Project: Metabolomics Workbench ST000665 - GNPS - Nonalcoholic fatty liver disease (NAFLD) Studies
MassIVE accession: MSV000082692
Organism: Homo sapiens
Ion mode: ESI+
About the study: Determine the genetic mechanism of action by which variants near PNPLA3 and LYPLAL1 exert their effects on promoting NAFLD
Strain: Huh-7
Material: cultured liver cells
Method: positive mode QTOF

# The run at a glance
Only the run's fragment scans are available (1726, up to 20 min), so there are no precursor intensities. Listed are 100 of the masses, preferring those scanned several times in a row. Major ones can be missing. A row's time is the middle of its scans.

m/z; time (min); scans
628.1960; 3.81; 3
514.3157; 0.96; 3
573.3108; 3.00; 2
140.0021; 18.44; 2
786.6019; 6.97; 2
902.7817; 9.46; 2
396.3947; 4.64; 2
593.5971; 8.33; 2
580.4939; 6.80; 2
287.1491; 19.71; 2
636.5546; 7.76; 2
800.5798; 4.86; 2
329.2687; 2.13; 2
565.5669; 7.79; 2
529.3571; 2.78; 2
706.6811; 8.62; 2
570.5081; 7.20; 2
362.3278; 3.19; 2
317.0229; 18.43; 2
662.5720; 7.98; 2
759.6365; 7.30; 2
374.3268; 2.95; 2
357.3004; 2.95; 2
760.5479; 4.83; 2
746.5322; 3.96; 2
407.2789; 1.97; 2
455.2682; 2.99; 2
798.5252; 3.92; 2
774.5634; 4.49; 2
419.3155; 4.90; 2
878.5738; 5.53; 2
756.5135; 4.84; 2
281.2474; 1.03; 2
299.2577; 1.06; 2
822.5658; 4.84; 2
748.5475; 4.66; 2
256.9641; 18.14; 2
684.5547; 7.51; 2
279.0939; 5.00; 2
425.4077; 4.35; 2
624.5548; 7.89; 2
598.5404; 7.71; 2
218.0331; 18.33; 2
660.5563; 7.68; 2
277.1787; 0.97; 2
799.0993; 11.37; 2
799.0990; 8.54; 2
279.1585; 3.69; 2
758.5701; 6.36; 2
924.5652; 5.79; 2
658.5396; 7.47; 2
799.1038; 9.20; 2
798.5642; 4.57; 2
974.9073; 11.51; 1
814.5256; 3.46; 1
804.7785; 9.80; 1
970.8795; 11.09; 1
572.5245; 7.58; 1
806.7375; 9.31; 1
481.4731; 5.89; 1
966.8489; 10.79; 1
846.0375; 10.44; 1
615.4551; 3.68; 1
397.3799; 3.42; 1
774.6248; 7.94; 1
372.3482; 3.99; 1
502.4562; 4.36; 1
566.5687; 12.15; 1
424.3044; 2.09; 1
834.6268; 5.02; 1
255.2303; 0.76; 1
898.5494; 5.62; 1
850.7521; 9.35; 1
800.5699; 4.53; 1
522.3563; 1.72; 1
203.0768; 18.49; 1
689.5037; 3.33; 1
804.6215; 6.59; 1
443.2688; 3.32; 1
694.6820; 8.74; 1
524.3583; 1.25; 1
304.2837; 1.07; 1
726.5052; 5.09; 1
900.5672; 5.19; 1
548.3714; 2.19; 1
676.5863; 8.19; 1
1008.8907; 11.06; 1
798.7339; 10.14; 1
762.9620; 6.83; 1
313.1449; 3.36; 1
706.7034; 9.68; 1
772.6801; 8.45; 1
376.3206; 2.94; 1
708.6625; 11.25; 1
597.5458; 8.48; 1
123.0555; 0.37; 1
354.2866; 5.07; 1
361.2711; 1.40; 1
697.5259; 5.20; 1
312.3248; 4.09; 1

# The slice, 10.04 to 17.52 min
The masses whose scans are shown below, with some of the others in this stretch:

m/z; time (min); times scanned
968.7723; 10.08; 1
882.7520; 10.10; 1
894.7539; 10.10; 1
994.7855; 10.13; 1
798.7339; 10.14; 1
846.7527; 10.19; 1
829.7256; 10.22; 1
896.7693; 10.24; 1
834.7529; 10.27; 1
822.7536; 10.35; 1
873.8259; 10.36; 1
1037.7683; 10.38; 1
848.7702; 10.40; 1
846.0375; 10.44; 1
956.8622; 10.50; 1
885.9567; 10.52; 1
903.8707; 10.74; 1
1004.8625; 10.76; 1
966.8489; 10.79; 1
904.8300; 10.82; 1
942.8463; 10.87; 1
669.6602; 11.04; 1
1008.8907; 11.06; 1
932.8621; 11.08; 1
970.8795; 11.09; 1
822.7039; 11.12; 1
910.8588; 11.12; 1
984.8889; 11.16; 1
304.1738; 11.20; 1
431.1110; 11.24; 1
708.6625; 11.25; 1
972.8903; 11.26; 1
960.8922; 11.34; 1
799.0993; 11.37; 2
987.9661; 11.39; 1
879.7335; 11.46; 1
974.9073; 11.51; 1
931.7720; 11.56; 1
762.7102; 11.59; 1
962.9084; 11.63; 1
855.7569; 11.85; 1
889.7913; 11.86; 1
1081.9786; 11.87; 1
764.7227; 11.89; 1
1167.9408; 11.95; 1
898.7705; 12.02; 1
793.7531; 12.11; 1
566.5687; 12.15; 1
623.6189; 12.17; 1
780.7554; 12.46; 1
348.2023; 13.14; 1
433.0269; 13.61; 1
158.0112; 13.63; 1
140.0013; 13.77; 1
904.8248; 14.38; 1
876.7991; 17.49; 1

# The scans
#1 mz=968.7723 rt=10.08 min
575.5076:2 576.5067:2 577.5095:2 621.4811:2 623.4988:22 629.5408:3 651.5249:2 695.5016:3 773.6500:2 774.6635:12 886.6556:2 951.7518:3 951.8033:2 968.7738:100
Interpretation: Neutral losses: NH3 to 951.7518. Assigned ions: 951.7518 C63H99O6+, 774.6635 C48H88NO6+, 773.6500 C52H85O4+, 695.5016 C47H67O4+. Ion formula probably C63H102NO6+.

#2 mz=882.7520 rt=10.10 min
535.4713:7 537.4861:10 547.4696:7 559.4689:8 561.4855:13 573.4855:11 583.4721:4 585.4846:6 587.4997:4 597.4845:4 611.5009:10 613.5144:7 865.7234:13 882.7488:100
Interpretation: Level 4: C56H100NO6+.

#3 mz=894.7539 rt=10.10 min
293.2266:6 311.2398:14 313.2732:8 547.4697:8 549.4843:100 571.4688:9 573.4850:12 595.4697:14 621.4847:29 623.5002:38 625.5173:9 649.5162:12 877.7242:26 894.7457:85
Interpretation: Level 3: TG 54:7 | C57H96O6 | [M+NH4]+. Sum composition; the individual chains are not resolved.

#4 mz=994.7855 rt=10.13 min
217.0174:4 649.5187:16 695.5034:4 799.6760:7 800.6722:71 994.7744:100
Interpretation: Composition C65H104NO6+; not identified further. Confidence 0.97. Likely class: Glycerolipids. A better scan would help confirm this.

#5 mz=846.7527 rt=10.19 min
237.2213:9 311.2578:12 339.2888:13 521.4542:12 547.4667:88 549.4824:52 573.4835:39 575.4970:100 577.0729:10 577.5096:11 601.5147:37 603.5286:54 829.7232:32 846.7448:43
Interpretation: Composition C53H100NO6+; not identified further. A better scan would help confirm this.

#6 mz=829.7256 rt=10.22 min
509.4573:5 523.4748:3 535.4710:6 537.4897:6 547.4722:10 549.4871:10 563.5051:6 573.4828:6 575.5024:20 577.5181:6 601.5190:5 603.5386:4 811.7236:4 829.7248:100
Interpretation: Likely formula C53H96O6 ([M+H]+, ion C53H97O6+). Confidence 0.90. Likely class: Glycerolipids.

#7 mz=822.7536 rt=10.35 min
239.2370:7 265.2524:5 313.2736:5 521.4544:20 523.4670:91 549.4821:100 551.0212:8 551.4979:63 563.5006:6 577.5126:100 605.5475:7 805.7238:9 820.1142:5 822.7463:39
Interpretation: Ion formula probably C51H100NO6+. The call may need more than this one scan.

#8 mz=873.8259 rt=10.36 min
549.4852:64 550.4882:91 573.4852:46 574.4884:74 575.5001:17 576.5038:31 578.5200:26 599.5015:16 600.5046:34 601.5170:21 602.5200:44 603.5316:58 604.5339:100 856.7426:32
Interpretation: Ion formula probably C57H109O5+. Much of the strong signal is not assigned to this ion.

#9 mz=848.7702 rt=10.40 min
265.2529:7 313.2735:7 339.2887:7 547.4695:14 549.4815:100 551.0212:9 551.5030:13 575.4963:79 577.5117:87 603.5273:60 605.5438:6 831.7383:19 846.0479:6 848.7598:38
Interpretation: Composition C53H102NO6+; not identified further.

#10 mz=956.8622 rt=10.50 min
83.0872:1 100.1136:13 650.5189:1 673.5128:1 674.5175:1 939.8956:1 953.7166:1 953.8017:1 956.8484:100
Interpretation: Ion formula probably C61H114NO6+.

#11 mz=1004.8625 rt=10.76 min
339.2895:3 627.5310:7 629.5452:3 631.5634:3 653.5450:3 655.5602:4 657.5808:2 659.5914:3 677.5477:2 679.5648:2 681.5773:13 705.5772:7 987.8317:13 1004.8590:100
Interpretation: Composition C65H114NO6+; not identified further.

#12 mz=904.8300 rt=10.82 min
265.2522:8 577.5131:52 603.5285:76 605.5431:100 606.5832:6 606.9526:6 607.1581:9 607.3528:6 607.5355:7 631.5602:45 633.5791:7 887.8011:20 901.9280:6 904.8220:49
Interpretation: Ion formula probably C57H110NO6+. A better scan would help confirm this.

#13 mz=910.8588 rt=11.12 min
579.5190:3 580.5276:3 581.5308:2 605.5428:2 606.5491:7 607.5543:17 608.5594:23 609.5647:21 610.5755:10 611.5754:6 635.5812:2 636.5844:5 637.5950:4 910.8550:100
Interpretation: Ion formula probably C57H114NO6+. The selected precursor is its M+2 isotope peak. Confidence 0.61.

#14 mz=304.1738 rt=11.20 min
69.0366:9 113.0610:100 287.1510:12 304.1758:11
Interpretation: Tentatively C=C(C)C(=O)OCCOCCOCCOC(=O)C(=C)C or a related isomer (C14H22O6, [M+NH4]+). Confidence 0.52. Likely class: Carboxylic acids and derivatives.
Ranked candidates for C14H22O6 [M+NH4]+: C=C(C)C(=O)OCCOCCOCCOC(=O)C(=C)C, p=47%; none of these, p=53%

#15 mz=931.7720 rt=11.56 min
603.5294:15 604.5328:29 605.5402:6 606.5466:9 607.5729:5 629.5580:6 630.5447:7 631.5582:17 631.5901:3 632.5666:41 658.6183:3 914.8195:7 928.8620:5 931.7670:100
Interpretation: Ion formula probably C59H104NaO6+. Another ion of the same compound would help confirm this.

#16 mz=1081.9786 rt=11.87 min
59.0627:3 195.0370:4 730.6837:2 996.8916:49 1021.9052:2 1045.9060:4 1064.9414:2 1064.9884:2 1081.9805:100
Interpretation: Ion formula probably C69H129N2O6+. Another ion of the same compound would help confirm this. Confidence 0.74.

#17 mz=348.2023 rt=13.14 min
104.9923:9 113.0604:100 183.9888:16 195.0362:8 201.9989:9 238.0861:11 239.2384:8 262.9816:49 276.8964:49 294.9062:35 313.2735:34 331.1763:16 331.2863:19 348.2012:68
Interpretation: Neutral losses: NH3 to 331.1763. Assigned product ions: 331.1763 C16H27O7+, 113.0604 C6H9O2+. Tentatively Tetraethylene glycol dimethacrylate, C=C(C)C(=O)OCCOCCOCCOCCOC(=O)C(=C)C or a related isomer (C16H26O7, [M+NH4]+).

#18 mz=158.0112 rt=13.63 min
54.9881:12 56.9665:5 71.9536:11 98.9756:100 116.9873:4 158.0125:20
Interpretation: Reads as inorganic or metal-containing ion. Confidence 0.80.

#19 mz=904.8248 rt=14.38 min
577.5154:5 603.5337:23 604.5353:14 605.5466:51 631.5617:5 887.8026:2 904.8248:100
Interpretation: Precursor ion composition C57H110NO6+; no structure assigned.

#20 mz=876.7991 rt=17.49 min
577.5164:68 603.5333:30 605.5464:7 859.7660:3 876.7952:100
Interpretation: triacylglycerol; TG 52:2; C55H102O6; [M+NH4]+.

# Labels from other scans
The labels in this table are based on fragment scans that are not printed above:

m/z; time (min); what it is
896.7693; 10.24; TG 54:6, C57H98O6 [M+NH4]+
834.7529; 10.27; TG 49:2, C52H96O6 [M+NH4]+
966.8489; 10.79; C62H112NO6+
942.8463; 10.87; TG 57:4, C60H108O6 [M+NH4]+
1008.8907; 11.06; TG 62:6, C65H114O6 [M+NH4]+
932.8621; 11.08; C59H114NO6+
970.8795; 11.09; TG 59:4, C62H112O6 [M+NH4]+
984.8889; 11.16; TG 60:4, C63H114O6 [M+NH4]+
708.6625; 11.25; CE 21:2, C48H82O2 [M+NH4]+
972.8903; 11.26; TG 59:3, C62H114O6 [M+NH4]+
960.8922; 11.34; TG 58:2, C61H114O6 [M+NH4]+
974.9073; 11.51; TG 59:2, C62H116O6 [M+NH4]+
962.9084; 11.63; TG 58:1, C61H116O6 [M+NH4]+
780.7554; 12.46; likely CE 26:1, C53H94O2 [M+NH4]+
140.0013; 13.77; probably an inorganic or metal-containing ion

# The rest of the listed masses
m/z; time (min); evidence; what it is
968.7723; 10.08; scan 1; tentatively C63H102NO6+
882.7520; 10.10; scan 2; C56H100NO6+
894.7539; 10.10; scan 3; TG 54:7, C57H96O6 [M+NH4]+
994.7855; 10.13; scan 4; probably C65H104NO6+
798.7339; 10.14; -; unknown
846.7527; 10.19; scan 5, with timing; probably [M+NH4]+ of the molecule that gives 829.7256 (C53H96O6)
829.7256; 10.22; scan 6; probably C53H96O6 [M+H]+
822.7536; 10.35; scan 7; tentatively C51H100NO6+
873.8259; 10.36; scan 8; tentatively C57H109O5+ (the spectrum may be mixed)
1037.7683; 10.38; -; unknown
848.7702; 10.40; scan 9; probably C53H102NO6+
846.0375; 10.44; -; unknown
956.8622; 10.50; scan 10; tentatively C61H114NO6+
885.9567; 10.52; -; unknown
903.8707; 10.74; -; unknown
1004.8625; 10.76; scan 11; probably C65H114NO6+
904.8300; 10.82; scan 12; tentatively C57H110NO6+
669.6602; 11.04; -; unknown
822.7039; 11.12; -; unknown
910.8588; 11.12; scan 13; perhaps an isotope peak of C57H114NO6+
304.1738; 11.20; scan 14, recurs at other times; tentatively C=C(C)C(=O)OCCOCCOCCOC(=O)C(=C)C or an isomer, C14H22O6 [M+NH4]+, usually a lab contaminant (perhaps background, or a peak's tail)
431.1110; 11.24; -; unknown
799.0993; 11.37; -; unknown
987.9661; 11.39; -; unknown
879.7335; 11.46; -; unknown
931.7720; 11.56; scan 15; tentatively C59H104NaO6+
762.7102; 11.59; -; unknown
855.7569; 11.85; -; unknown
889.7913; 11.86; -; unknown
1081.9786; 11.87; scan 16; tentatively C69H129N2O6+
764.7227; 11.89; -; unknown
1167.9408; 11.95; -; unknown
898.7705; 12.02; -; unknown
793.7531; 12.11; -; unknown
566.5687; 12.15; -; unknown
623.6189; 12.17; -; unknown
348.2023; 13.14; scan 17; tentatively Tetraethylene glycol dimethacrylate or an isomer, C16H26O7 [M+NH4]+, usually a lab contaminant
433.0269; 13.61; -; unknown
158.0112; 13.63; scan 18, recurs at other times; probably an inorganic or metal-containing ion (perhaps background, or a peak's tail)
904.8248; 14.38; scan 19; C57H110NO6+
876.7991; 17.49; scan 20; TG 52:2, C55H102O6 [M+NH4]+

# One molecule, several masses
- At 10.22 min, 2 masses probably come from one molecule, C53H96O6: 829.7256 [M+H]+ and 846.7527 [M+NH4]+.